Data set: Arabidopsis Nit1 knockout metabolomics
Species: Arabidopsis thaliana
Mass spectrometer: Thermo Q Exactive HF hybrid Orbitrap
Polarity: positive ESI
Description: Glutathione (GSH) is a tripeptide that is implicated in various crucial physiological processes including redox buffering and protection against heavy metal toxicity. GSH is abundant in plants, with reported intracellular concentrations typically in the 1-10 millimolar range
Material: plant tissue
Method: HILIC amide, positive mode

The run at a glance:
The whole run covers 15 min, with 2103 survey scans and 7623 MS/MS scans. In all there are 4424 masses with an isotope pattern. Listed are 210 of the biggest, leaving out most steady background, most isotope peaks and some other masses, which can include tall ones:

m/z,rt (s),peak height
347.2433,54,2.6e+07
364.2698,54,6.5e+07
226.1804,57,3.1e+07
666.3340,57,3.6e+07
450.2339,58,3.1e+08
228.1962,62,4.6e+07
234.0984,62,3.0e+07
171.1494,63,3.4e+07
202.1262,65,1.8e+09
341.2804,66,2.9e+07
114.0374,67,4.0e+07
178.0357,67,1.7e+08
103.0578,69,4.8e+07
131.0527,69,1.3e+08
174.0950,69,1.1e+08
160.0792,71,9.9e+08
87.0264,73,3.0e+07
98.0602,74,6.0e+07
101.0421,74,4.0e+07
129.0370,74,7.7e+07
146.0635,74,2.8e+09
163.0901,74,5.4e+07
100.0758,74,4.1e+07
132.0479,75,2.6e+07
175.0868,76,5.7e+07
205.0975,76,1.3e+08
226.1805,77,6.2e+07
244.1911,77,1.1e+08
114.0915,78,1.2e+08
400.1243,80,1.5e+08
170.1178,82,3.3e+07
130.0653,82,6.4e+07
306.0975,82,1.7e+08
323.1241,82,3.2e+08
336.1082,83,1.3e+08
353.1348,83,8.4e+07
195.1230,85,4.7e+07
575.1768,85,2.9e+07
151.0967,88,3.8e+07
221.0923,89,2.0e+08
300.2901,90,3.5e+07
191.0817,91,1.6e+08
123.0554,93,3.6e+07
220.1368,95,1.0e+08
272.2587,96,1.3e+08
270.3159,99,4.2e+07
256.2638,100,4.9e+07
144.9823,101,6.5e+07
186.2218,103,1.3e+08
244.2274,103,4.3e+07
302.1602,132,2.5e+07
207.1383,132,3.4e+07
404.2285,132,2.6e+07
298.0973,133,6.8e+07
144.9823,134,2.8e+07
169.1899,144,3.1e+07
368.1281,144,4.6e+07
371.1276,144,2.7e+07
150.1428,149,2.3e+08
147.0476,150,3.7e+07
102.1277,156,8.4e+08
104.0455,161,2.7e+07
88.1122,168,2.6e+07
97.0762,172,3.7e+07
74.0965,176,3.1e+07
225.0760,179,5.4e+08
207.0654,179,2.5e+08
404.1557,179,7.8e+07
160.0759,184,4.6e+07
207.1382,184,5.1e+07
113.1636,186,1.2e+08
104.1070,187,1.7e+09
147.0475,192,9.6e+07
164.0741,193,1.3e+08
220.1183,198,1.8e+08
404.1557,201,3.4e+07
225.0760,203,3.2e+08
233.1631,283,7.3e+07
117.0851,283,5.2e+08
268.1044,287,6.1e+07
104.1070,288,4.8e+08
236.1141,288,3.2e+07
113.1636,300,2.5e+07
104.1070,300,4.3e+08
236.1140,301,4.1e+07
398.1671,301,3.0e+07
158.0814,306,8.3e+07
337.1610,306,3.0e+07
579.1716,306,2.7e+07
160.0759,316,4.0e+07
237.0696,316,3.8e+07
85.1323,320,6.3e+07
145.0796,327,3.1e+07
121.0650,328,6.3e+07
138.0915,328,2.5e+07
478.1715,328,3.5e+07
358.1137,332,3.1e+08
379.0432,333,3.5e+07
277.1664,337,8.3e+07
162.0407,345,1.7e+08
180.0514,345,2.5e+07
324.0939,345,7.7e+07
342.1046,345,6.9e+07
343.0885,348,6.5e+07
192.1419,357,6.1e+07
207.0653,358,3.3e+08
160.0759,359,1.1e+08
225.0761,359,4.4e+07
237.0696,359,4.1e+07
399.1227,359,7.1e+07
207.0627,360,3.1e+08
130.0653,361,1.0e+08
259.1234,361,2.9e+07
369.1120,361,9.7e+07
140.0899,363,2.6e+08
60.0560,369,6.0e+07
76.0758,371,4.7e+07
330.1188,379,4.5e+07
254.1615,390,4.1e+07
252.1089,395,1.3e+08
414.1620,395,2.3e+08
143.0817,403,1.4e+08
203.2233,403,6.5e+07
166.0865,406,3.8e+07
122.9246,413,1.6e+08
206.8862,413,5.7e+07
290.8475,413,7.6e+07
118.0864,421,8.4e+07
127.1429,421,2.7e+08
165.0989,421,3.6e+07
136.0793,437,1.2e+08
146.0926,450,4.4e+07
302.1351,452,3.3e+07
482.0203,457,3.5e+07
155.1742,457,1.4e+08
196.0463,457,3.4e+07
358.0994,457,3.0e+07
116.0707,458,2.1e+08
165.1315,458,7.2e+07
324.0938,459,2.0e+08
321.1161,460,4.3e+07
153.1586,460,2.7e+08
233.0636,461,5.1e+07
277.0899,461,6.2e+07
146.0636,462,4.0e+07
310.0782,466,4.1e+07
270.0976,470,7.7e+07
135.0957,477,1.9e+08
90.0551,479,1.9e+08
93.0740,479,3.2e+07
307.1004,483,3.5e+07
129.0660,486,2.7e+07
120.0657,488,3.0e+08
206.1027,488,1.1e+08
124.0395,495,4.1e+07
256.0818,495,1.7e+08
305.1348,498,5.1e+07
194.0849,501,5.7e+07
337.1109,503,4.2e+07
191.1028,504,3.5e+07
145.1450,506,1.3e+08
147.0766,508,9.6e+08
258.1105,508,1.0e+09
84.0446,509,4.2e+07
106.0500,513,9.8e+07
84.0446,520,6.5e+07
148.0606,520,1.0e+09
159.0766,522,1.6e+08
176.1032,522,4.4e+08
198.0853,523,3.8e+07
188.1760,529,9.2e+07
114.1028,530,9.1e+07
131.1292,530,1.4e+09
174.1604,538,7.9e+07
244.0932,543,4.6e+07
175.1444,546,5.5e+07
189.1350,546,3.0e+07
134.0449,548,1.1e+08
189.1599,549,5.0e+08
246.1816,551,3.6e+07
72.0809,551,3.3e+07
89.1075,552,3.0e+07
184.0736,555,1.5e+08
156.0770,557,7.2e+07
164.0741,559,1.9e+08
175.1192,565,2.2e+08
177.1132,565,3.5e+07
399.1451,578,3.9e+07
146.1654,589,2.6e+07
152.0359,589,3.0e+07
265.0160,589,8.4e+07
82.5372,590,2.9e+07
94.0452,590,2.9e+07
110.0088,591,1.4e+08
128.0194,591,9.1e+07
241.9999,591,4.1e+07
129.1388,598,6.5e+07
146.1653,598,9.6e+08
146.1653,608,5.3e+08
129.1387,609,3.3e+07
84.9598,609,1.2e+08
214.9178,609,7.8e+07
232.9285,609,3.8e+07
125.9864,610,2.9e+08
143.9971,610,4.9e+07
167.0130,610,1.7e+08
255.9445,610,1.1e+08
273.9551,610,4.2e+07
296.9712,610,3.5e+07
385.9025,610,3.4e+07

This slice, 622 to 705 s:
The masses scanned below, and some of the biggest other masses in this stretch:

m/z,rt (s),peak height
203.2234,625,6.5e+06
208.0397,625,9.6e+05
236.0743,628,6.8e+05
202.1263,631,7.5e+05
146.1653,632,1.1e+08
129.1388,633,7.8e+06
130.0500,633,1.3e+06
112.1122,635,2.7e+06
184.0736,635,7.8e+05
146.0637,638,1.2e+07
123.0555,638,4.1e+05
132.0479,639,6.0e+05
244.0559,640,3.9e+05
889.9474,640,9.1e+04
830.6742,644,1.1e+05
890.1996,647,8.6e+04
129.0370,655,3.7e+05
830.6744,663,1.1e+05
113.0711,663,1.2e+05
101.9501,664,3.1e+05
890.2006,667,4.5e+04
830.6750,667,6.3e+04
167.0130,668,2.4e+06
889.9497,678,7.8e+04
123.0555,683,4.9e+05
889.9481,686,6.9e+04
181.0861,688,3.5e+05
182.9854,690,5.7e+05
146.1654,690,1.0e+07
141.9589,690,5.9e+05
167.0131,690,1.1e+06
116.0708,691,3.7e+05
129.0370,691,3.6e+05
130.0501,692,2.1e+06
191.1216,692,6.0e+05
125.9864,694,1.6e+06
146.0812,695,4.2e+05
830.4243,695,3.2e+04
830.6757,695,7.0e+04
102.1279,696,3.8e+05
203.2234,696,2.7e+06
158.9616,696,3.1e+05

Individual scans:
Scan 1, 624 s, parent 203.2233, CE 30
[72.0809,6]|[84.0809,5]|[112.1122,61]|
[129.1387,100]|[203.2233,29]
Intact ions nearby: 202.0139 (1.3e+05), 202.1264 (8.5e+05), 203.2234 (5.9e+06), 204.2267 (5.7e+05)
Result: C10H26N4, seen as [M+H]+. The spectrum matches Spermine, NCCCNCCCCNCCCN (MSI level 2).
Annotated peaks:
m/z 203.2233 C10H27N4+ (precursor)
m/z 129.1387 C7H17N2+ (piece *CCCCNCCCN)
m/z 84.0809 C5H10N+
m/z 72.0809 C4H10N+ loss of C6H17N3

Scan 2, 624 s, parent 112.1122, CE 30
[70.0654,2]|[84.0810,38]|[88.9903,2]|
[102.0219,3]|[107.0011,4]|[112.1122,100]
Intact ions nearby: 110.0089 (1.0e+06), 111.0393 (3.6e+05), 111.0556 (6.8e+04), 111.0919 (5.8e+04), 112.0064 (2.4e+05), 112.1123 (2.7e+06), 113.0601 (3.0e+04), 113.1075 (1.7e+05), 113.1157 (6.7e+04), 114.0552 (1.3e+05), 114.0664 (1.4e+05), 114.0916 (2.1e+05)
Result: The ion is C7H14N+. Possibly formed in the source. Confidence 1.00.
Annotated peaks:
m/z 112.1122 C7H14N+ (precursor)
m/z 84.0810 C5H10N+ loss of C2H4
m/z 70.0654 C4H8N+ loss of C3H6

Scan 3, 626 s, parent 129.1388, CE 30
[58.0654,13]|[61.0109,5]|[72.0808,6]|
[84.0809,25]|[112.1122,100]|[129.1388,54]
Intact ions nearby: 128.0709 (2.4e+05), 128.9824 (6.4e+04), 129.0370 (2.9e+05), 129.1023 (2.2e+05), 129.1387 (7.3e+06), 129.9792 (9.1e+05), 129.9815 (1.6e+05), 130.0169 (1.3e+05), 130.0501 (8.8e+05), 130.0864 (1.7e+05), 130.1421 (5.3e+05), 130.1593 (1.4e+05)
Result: The ion is C7H17N2+. Confidence 1.00. Class: Organonitrogen compounds. Possibly formed in the source.
Annotated peaks:
m/z 129.1388 C7H17N2+ (precursor)
m/z 112.1122 C7H14N+ loss of NH3
m/z 84.0809 C5H10N+ loss of C2H7N
m/z 72.0808 C4H10N+ loss of C3H7N
m/z 58.0654 C3H8N+ loss of C4H9N

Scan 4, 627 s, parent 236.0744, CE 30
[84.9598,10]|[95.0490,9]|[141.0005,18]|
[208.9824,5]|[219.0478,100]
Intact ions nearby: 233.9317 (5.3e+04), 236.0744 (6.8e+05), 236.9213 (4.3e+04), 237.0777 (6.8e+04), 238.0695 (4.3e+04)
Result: [M+NH4]+ of C12H10O2S: Diphenylsulfone, O=S(=O)(c1ccccc1)c1ccccc1. Confidence 0.95.
Possible structures for C12H10O2S [M+NH4]+ (probability):
Diphenylsulfone, O=S(=O)(c1ccccc1)c1ccccc1 (95%)
none of these (5%)
Annotated peaks:
m/z 219.0478 C12H11O2S+ loss of NH3
m/z 141.0005 C6H5O2S+ (piece *S(=O)(=O)c1ccccc1)
m/z 95.0490 C6H7O+ loss of C6H7NOS

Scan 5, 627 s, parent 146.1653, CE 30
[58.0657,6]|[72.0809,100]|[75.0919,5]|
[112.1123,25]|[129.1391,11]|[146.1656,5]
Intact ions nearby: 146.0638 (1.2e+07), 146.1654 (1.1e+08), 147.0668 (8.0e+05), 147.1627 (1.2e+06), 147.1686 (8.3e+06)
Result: Level 2: spermidine | C7H19N3 | [M+H]+ | NCCCCNCCCN.
Annotated peaks:
m/z 146.1656 C7H20N3+ (precursor)
m/z 129.1391 C7H17N2+ loss of NH3
m/z 75.0919 C3H11N2+ loss of C4H9N
m/z 72.0809 C4H10N+ (piece *CCCCN)
m/z 58.0657 C3H8N+ loss of C4H12N2

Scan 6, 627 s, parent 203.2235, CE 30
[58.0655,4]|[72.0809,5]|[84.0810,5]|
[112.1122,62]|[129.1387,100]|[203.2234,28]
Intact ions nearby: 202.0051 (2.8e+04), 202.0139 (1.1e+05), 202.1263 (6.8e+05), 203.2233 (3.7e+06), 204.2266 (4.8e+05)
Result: [M+H]+, C10H26N4, NCCCNCCCCNCCCN, Spermine [level 2].
Annotated peaks:
m/z 203.2234 C10H27N4+ (precursor)
m/z 129.1387 C7H17N2+ (piece *CCCCNCCCN)
m/z 84.0810 C5H10N+
m/z 72.0809 C4H10N+ loss of C6H17N3
m/z 58.0655 C3H8N+ loss of C7H19N3

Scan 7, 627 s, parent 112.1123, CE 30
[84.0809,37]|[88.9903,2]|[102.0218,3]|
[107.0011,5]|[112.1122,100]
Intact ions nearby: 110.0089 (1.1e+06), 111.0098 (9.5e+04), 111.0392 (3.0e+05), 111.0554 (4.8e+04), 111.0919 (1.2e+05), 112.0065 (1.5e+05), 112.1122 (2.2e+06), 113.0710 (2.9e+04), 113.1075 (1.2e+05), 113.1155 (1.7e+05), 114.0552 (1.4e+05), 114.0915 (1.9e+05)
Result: The ion is C7H14N+. Possibly formed in the source. Confidence 1.00.
Annotated peaks:
m/z 112.1122 C7H14N+ (precursor)
m/z 84.0809 C5H10N+ loss of C2H4

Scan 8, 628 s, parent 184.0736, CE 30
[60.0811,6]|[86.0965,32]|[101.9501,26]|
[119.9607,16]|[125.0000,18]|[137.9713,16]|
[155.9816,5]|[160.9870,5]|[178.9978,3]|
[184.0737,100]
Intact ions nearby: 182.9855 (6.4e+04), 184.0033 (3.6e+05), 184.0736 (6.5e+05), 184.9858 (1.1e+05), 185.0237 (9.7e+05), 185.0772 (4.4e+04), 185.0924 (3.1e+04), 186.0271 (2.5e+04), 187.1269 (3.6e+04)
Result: [M]+ of C5H15NO4P: Phosphocholine, C[N+](C)(C)CCOP(=O)([O-])O.

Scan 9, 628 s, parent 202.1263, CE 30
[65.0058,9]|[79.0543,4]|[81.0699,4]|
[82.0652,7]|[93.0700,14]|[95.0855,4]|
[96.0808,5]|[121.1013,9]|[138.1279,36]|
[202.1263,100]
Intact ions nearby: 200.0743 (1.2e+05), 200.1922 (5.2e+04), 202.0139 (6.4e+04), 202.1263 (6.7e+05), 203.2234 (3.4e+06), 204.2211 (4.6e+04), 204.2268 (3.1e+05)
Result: [M+H]+, C10H19NOS, CS(=O)CCCCCCCCC#N, 9-methanesulfinylnonanenitrile [level 2].
Annotated peaks:
m/z 202.1263 C10H20NOS+ (precursor)
m/z 138.1279 C9H16N+ (piece *CCCCCCCCC#N)
m/z 121.1013 C9H13+
m/z 96.0808 C6H10N+ (piece *CCCCCC#N)
m/z 95.0855 C7H11+ loss of C3H9NOS
m/z 93.0700 C7H9+
m/z 82.0652 C5H8N+ (piece *CCCCC#N)
m/z 81.0699 C6H9+ loss of C4H11NOS
m/z 79.0543 C6H7+

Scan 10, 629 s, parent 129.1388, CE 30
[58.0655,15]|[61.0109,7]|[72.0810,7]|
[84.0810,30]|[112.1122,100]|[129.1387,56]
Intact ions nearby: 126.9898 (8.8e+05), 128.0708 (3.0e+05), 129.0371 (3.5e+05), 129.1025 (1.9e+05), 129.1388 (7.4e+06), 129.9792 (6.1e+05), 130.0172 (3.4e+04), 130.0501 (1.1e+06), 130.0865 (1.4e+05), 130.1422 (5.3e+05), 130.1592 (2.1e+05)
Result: The ion is C7H17N2+. Confidence 1.00. Class: Organonitrogen compounds. Possibly formed in the source.
Annotated peaks:
m/z 129.1387 C7H17N2+ (precursor)
m/z 112.1122 C7H14N+ loss of NH3
m/z 84.0810 C5H10N+ loss of C2H7N
m/z 72.0810 C4H10N+ loss of C3H7N
m/z 58.0655 C3H8N+ loss of C4H9N

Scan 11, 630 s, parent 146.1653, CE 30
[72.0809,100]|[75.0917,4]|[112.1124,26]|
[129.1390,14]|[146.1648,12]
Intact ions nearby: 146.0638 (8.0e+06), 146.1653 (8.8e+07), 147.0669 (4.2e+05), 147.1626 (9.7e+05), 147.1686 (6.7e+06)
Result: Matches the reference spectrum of spermidine. Formula C7H19N3, ion [M+H]+, structure C(CN)CNCCCCN.
Annotated peaks:
m/z 146.1648 C7H20N3+ (precursor)
m/z 129.1390 C7H17N2+ loss of NH3
m/z 75.0917 C3H11N2+ loss of C4H9N
m/z 72.0809 C4H10N+ (piece *CCCCN)

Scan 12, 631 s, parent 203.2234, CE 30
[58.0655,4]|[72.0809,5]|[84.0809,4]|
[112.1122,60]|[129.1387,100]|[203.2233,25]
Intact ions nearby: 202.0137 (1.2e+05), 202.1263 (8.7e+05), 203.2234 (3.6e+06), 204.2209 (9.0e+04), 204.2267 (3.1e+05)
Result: Putatively Spermine (C10H26N4, [M+H]+): NCCCNCCCCNCCCN.
Annotated peaks:
m/z 203.2233 C10H27N4+ (precursor)
m/z 129.1387 C7H17N2+ (piece *CCCCNCCCN)
m/z 84.0809 C5H10N+
m/z 72.0809 C4H10N+ loss of C6H17N3
m/z 58.0655 C3H8N+ loss of C7H19N3

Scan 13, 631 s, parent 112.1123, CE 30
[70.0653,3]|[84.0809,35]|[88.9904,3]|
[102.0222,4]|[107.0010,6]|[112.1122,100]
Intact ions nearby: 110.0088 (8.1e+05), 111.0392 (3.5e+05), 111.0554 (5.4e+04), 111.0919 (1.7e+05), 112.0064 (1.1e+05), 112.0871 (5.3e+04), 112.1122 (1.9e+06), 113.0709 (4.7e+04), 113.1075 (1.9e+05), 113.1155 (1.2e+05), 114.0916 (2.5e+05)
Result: The ion is C7H14N+. Possibly formed in the source. Confidence 1.00.
Annotated peaks:
m/z 112.1122 C7H14N+ (precursor)
m/z 84.0809 C5H10N+ loss of C2H4
m/z 70.0653 C4H8N+ loss of C3H6

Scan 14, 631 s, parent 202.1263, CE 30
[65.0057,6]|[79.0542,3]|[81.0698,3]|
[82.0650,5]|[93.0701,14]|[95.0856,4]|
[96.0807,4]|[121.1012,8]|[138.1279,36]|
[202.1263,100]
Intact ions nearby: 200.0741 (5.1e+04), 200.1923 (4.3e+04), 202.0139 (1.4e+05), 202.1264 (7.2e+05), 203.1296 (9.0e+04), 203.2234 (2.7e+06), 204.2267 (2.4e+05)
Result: [M+H]+ of 9-methanesulfinylnonanenitrile (C10H19NOS); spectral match. CS(=O)CCCCCCCCC#N.
Annotated peaks:
m/z 202.1263 C10H20NOS+ (precursor)
m/z 138.1279 C9H16N+ (piece *CCCCCCCCC#N)
m/z 121.1012 C9H13+
m/z 96.0807 C6H10N+ (piece *CCCCCC#N)
m/z 95.0856 C7H11+ loss of C3H9NOS
m/z 93.0701 C7H9+
m/z 82.0650 C5H8N+ (piece *CCCCC#N)
m/z 81.0698 C6H9+ loss of C4H11NOS
m/z 79.0542 C6H7+

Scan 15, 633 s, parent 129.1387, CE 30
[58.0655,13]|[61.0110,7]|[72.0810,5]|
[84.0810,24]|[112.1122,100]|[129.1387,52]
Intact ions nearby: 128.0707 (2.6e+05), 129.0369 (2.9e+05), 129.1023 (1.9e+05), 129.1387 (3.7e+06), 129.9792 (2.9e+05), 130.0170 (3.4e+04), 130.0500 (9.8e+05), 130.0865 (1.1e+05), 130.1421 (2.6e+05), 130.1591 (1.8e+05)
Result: The ion is C7H17N2+. Possibly formed in the source. Confidence 1.00.
Annotated peaks:
m/z 129.1387 C7H17N2+ (precursor)
m/z 112.1122 C7H14N+ loss of NH3
m/z 84.0810 C5H10N+ loss of C2H7N
m/z 72.0810 C4H10N+ loss of C3H7N
m/z 58.0655 C3H8N+ loss of C4H9N

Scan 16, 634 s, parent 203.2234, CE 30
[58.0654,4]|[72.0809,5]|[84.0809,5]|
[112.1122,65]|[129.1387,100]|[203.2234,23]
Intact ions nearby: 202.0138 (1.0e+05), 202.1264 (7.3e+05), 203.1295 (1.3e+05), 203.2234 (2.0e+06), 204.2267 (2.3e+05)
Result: C10H26N4, seen as [M+H]+. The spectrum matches Spermine, NCCCNCCCCNCCCN (MSI level 2).
Annotated peaks:
m/z 203.2234 C10H27N4+ (precursor)
m/z 129.1387 C7H17N2+ (piece *CCCCNCCCN)
m/z 84.0809 C5H10N+
m/z 72.0809 C4H10N+ loss of C6H17N3
m/z 58.0654 C3H8N+ loss of C7H19N3

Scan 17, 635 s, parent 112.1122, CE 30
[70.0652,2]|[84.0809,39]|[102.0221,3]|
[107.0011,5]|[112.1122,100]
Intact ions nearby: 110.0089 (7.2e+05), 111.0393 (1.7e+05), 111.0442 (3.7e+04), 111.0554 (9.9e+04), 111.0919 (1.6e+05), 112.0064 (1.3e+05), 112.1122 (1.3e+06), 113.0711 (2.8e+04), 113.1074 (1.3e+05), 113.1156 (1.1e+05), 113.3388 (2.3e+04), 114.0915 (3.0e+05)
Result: The ion is C7H14N+. Possibly formed in the source. Confidence 1.00.
Annotated peaks:
m/z 112.1122 C7H14N+ (precursor)
m/z 84.0809 C5H10N+ loss of C2H4
m/z 70.0652 C4H8N+ loss of C3H6

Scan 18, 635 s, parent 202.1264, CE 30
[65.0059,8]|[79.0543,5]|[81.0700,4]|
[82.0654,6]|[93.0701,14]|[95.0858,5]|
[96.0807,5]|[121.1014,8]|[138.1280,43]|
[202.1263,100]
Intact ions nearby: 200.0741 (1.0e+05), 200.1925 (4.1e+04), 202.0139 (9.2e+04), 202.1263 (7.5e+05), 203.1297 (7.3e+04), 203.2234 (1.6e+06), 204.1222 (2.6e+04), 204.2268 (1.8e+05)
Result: [M+H]+ of 9-methanesulfinylnonanenitrile (C10H19NOS); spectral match. CS(=O)CCCCCCCCC#N.
Annotated peaks:
m/z 202.1263 C10H20NOS+ (precursor)
m/z 138.1280 C9H16N+ (piece *CCCCCCCCC#N)
m/z 121.1014 C9H13+
m/z 96.0807 C6H10N+ (piece *CCCCCC#N)
m/z 95.0858 C7H11+ loss of C3H9NOS
m/z 93.0701 C7H9+
m/z 82.0654 C5H8N+ (piece *CCCCC#N)
m/z 81.0700 C6H9+ loss of C4H11NOS
m/z 79.0543 C6H7+

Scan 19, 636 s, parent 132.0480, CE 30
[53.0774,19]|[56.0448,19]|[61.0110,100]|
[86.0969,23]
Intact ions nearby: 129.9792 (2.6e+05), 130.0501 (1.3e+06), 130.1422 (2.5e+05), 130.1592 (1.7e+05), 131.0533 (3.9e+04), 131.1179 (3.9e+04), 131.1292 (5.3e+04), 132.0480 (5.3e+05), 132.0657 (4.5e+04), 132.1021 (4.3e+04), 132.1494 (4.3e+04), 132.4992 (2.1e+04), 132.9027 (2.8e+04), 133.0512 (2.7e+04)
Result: The ion is C5H10NOS+. Confidence 1.00.
Annotated peaks:
m/z 61.0110 C2H5S+ loss of C3H5NO

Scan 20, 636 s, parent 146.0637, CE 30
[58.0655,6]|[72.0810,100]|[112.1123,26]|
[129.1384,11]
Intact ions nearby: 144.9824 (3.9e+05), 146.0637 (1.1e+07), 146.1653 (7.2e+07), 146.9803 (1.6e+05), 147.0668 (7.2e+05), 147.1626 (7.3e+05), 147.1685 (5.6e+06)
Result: Likely formula C6H11NOS ([M+H]+, ion C6H12NOS+). Confidence 0.91.
Possible structures for C6H11NOS [M+H]+ (probability):
2-propan-2-yl-1,3-thiazolidin-4-one, CC(C)C1NC(=O)CS1 (12%)
6,6-dimethylthiomorpholin-3-one, CC1(C)CNC(=O)CS1 (5%)
2-propyl-1,3-thiazolidin-4-one, CCCC1NC(=O)CS1 (4%)
none of these (79%)
Annotated peaks:
m/z 72.0810 C4H10N+ loss of C2H2OS
m/z 58.0655 C3H8N+ loss of C3H4OS

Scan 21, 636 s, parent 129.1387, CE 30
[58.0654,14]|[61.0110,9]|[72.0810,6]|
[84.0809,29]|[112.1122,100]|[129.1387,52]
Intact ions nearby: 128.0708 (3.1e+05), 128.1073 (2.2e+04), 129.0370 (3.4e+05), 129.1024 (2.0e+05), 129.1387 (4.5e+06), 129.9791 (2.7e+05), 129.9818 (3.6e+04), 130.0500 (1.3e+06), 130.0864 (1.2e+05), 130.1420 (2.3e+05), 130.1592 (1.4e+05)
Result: The ion is C7H17N2+. Possibly formed in the source. Confidence 1.00.
Annotated peaks:
m/z 129.1387 C7H17N2+ (precursor)
m/z 112.1122 C7H14N+ loss of NH3
m/z 84.0809 C5H10N+ loss of C2H7N
m/z 72.0810 C4H10N+ loss of C3H7N
m/z 58.0654 C3H8N+ loss of C4H9N

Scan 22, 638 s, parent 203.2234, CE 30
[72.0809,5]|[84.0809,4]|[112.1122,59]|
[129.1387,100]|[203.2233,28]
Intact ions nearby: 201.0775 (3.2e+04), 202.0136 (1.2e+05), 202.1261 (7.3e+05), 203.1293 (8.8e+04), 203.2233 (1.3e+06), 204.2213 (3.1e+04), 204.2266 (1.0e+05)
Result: [M+H]+, C10H26N4, N(CCCN)CCCCNCCCN, Spermine [level 2].
Annotated peaks:
m/z 203.2233 C10H27N4+ (precursor)
m/z 129.1387 C7H17N2+ (piece *CCCCNCCCN)
m/z 84.0809 C5H10N+
m/z 72.0809 C4H10N+ loss of C6H17N3

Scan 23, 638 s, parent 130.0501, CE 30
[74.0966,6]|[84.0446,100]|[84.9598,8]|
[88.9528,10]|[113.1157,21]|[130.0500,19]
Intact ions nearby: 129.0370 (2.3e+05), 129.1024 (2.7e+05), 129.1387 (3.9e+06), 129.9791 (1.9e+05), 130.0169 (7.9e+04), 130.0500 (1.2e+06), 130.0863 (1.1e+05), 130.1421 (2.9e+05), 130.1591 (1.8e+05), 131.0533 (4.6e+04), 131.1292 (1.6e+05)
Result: The ion is C5H8NO3+. Confidence 0.99. Class: Carboxylic acids and derivatives.
Annotated peaks:
m/z 130.0500 C5H8NO3+ (precursor)
m/z 84.0446 C4H6NO+ loss of CH2O2

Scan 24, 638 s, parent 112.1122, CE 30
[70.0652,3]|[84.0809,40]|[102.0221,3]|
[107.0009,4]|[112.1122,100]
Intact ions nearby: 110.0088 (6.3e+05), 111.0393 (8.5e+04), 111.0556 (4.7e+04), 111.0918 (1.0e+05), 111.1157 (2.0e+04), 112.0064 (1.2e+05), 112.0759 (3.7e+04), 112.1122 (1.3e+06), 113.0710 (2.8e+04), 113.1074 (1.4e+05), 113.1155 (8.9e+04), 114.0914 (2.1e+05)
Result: The ion is C7H14N+. Possibly formed in the source. Confidence 1.00.
Annotated peaks:
m/z 112.1122 C7H14N+ (precursor)
m/z 84.0809 C5H10N+ loss of C2H4
m/z 70.0652 C4H8N+ loss of C3H6

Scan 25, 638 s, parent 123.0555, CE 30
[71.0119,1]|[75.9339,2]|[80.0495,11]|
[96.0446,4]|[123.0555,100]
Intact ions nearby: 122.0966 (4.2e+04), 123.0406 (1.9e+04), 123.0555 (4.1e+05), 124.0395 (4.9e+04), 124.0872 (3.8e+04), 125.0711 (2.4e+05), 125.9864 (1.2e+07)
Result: Likely formula C6H6N2O ([M+H]+, ion C6H7N2O+). Confidence 0.96.
Possible structures for C6H6N2O [M+H]+ (probability):
Nicotinamide, NC(=O)c1cccnc1 (48%)
Isonicotinamide, NC(=O)c1ccncc1 (34%)
none of these (18%)
Annotated peaks:
m/z 123.0555 C6H7N2O+ (precursor)
m/z 96.0446 C5H6NO+ loss of HCN
m/z 80.0495 C5H6N+ loss of HNCO

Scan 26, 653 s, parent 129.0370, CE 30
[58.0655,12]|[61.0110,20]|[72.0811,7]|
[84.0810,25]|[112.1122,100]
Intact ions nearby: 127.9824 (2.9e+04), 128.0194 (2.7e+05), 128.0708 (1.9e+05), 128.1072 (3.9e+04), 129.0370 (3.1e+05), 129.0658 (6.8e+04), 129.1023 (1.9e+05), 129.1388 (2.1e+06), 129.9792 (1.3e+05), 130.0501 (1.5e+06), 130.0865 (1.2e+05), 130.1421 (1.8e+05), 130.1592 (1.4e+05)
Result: Unassigned. The spectrum may be mixed.

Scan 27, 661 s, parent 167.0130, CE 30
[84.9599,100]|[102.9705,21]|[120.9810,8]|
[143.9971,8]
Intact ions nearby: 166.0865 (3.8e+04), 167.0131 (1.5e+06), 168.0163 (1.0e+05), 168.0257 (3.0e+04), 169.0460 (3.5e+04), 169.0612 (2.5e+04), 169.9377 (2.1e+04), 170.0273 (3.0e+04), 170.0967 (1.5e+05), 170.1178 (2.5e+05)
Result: Reads as inorganic or metal-containing ion. Confidence 0.80.

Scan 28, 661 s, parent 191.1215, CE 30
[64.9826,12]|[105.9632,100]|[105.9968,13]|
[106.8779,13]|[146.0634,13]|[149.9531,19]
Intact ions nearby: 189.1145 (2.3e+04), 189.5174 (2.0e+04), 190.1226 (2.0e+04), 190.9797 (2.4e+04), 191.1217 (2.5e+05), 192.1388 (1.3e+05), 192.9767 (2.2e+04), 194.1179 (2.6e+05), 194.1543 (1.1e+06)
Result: Reads as inorganic or metal-containing ion. A better scan would help confirm this. Confidence 0.78.

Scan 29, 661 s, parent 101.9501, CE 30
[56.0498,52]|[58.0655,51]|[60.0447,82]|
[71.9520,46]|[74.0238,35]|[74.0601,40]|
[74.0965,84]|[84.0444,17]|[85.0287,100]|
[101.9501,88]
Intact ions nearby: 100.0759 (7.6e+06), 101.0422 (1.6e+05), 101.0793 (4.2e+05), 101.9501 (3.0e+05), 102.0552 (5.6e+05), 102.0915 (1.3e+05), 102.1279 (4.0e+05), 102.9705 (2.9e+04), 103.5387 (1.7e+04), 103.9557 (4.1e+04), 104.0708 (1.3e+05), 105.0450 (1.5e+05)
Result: Unknown. The spectrum may be mixed.

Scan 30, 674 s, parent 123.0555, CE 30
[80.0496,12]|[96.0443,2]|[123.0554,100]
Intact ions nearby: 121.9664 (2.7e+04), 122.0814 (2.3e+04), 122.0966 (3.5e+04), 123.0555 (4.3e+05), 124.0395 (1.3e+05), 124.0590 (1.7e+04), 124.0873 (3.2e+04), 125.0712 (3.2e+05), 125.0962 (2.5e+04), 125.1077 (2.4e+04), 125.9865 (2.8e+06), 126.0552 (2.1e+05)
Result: [M+H]+ of C6H6N2O: Nicotinamide, NC(=O)c1cccnc1. Confidence 0.91. Class: Pyridines and derivatives.
Possible structures for C6H6N2O [M+H]+ (probability):
Nicotinamide, NC(=O)c1cccnc1 (91%)
none of these (9%)
Annotated peaks:
m/z 123.0554 C6H7N2O+ (precursor)
m/z 96.0443 C5H6NO+ loss of HCN
m/z 80.0496 C5H6N+ loss of HNCO

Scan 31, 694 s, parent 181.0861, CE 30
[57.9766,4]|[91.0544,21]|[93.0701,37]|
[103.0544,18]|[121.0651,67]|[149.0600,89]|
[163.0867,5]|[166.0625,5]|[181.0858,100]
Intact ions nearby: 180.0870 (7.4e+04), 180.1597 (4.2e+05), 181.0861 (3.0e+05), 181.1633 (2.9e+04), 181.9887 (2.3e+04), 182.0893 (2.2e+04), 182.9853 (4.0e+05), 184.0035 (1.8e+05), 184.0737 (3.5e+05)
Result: The ion is C10H13O3+. Confidence 1.00.
Possible structures for C10H14O4 [M+H-H2O]+ (probability):
1-(4-hydroxy-3,5-dimethoxyphenyl)ethanol, COc1cc(C(C)O)cc(OC)c1O (18%)
4-(2-hydroxyethyl)-2,6-dimethoxyphenol, COc1cc(CCO)cc(OC)c1O (4%)
none of these (78%)
Annotated peaks:
m/z 181.0858 C10H13O3+ (precursor)
m/z 149.0600 C9H9O2+ loss of CH4O
m/z 121.0651 C8H9O+ loss of C2H4O2
m/z 103.0544 C8H7+ loss of C2H6O3
m/z 93.0701 C7H9+ loss of C3H4O3
m/z 91.0544 C7H7+ loss of C3H6O3

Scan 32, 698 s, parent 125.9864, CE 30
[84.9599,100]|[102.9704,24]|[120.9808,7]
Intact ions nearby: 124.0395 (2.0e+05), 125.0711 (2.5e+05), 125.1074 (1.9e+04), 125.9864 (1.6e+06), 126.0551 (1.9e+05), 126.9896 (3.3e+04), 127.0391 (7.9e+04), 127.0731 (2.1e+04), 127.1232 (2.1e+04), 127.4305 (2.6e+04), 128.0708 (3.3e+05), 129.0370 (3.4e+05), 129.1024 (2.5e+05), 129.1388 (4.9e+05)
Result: Probably not a sample metabolite as such: calcium adduct ion, CaC3H4NO2+. Confidence 0.65.

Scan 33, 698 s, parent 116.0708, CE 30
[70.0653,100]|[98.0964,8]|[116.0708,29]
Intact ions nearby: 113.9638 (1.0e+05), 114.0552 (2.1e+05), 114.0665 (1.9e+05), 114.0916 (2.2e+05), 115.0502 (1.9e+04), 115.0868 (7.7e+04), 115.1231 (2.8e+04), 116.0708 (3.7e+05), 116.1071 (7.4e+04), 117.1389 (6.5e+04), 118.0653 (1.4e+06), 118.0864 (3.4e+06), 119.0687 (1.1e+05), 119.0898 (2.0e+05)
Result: [M+H]+ of C5H9NO2, probably Proline, O=C(O)C1CCCN1. Confidence 0.80. Class: Carboxylic acids and derivatives.
Possible structures for C5H9NO2 [M+H]+ (probability):
Proline, O=C(O)C1CCCN1 (80%)
none of these (20%)
Annotated peaks:
m/z 116.0708 C5H10NO2+ (precursor)
m/z 70.0653 C4H8N+ pyrrolinium (proline/pyrrolidine immonium)

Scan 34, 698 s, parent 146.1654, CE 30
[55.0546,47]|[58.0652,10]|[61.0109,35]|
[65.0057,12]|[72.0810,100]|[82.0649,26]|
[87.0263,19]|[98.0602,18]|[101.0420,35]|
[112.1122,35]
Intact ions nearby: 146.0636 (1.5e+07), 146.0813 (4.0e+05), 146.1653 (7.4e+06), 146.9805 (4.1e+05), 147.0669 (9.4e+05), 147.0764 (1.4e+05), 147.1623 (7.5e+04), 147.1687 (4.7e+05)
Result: Tentatively spermidine, NCCCCNCCCN (C7H19N3, [M+H]+). The spectrum may be mixed.

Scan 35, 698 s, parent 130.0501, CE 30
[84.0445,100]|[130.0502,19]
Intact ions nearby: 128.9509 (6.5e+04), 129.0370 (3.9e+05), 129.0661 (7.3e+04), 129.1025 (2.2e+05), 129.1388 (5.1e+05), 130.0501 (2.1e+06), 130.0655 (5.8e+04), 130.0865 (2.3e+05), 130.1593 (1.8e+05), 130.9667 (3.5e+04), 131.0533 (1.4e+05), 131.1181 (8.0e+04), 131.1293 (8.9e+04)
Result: Likely formula C5H7NO3 ([M+H]+, ion C5H8NO3+). Confidence 0.78.
Possible structures for C5H7NO3 [M+H]+ (probability):
Pyroglutamic acid, O=C1CCC(C(=O)O)N1 (30%)
none of these (70%)
Annotated peaks:
m/z 130.0502 C5H8NO3+ (precursor)
m/z 84.0445 C4H6NO+ loss of CH2O2

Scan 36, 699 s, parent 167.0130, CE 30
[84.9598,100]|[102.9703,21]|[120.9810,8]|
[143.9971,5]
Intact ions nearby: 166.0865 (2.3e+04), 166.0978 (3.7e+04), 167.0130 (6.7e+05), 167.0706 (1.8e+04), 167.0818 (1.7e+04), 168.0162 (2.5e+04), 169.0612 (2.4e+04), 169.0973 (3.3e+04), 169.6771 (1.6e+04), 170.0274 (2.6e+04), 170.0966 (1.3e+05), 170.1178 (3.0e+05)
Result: Reads as inorganic or metal-containing ion. Confidence 0.80.

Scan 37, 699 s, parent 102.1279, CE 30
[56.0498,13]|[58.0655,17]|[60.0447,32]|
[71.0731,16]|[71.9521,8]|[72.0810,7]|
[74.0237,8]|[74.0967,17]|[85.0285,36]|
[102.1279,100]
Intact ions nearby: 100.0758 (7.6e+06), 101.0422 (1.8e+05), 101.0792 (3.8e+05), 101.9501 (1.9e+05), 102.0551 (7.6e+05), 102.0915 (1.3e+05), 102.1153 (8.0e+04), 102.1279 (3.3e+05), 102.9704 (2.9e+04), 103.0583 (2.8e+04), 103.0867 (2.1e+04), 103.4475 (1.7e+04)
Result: The ion is C6H16N+. The spectrum may be mixed.

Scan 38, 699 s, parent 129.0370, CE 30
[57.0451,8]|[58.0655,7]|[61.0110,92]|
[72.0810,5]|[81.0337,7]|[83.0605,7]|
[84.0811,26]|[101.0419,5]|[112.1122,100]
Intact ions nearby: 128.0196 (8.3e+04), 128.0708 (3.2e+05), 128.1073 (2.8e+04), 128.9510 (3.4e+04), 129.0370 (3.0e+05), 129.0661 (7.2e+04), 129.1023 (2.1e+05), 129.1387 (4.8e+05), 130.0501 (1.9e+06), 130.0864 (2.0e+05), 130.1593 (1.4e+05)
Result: Fragments with one fitting formula: 83.0605 C4H7N2+, 81.0337 C5H5O+, 57.0451 C2H5N2+. The spectrum may be mixed.

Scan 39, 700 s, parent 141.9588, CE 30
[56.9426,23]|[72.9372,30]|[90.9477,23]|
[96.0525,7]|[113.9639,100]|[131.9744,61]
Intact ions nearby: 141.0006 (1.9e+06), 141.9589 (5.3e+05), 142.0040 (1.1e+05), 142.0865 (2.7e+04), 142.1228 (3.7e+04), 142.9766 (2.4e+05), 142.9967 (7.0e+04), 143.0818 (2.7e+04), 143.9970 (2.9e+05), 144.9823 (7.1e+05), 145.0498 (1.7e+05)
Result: Reads as inorganic or metal-containing ion. Confidence 0.80.

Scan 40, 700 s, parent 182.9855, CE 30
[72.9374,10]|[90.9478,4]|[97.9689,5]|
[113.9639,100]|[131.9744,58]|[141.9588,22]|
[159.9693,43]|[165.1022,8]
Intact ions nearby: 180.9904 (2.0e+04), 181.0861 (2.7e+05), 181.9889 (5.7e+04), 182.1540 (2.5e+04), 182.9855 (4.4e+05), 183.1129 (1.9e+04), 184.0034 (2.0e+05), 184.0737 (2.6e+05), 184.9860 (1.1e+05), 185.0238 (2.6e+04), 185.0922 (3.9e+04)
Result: Reads as inorganic or metal-containing ion. Confidence 0.80.

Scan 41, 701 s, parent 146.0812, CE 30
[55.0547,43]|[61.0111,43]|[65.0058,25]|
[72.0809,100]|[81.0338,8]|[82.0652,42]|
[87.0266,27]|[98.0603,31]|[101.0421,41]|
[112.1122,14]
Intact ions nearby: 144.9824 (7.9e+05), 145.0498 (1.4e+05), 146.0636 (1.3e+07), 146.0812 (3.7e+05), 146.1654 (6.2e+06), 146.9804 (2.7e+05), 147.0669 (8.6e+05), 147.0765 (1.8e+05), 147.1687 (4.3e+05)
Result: Likely formula C6H11NO3 ([M+H]+, ion C6H12NO3+). Confidence 0.88. The spectrum may be mixed.
Possible structures for C6H11NO3 [M+H]+ (probability):
2-formamido-3-methylbutanoic acid, CC(C)C(NC=O)C(=O)O (7%)
3-amino-4-methyl-2-oxopentanoic acid, CC(C)C(N)C(=O)C(=O)O (5%)
N-Isobutyrylglycine, CC(C)C(=O)NCC(=O)O (4%)
none of these (84%)
Annotated peaks:
m/z 98.0603 C5H8NO+ loss of CH4O2
m/z 82.0652 C5H8N+ loss of CH2O2 + H2O
m/z 81.0338 C5H5O+
m/z 72.0809 C4H10N+ loss of C2H2O3
m/z 55.0547 C4H7+ loss of C2H5NO3

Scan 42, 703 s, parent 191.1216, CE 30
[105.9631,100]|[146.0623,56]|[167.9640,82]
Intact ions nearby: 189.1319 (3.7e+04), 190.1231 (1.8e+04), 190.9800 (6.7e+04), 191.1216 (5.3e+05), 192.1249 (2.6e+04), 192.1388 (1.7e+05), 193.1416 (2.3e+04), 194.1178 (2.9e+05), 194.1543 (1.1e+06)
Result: Reads as inorganic or metal-containing ion. A better scan would help confirm this. Confidence 0.78.

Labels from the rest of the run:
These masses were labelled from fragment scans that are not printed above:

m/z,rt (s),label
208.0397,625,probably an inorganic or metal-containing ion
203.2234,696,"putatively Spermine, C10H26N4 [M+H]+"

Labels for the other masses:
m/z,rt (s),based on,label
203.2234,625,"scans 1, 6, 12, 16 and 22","putatively Spermine, C10H26N4 [M+H]+"
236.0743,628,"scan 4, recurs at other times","Diphenylsulfone, C12H10O2S [M+NH4]+, usually a lab contaminant (perhaps background, or a peak's tail)"
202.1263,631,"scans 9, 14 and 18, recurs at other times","putatively 9-methanesulfinylnonanenitrile, C10H19NOS [M+H]+ (perhaps background, or a peak's tail)"
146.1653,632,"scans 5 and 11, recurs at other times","putatively spermidine, C7H19N3 [M+H]+ (perhaps background, or a peak's tail)"
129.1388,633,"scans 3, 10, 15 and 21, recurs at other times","C7H17N2+ (perhaps background, or a peak's tail)"
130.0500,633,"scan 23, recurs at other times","C5H8NO3+ (perhaps background, or a peak's tail)"
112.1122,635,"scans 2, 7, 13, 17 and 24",C7H14N+
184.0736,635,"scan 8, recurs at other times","likely Phosphocholine, C5H15NO4P [M]+ (perhaps background, or a peak's tail)"
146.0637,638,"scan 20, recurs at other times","probably C6H11NOS [M+H]+ (perhaps background, or a peak's tail)"
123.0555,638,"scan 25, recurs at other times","probably C6H6N2O [M+H]+ (perhaps background, or a peak's tail)"
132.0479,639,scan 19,C5H10NOS+
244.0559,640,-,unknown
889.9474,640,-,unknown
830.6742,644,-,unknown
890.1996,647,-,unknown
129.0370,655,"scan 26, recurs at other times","unknown (perhaps background, or a peak's tail)"
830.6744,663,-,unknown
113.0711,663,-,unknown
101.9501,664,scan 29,unknown
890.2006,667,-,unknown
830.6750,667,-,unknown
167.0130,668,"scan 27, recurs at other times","probably an inorganic or metal-containing ion (perhaps background, or a peak's tail)"
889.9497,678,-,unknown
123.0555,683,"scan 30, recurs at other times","Nicotinamide, C6H6N2O [M+H]+ (perhaps background, or a peak's tail)"
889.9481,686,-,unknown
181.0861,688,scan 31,C10H13O3+
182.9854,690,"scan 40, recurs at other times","probably an inorganic or metal-containing ion (perhaps background, or a peak's tail)"
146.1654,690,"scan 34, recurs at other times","tentatively spermidine, C7H19N3 [M+H]+ (the spectrum may be mixed) (perhaps background, or a peak's tail)"
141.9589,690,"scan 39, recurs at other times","probably an inorganic or metal-containing ion (perhaps background, or a peak's tail)"
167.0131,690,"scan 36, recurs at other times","probably an inorganic or metal-containing ion (perhaps background, or a peak's tail)"
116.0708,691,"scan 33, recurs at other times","likely Proline, C5H9NO2 [M+H]+ (perhaps background, or a peak's tail)"
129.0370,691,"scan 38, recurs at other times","unknown (perhaps background, or a peak's tail)"
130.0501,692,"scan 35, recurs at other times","probably C5H7NO3 [M+H]+ (perhaps background, or a peak's tail)"
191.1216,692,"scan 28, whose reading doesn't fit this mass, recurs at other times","unknown (perhaps background, or a peak's tail)"
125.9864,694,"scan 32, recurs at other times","probably a calcium adduct ion (perhaps background, or a peak's tail)"
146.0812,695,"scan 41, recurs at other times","probably C6H11NO3 [M+H]+ (the spectrum may be mixed) (perhaps background, or a peak's tail)"
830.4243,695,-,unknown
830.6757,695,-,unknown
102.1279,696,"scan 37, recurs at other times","probably C6H16N+ (the spectrum may be mixed) (perhaps background, or a peak's tail)"
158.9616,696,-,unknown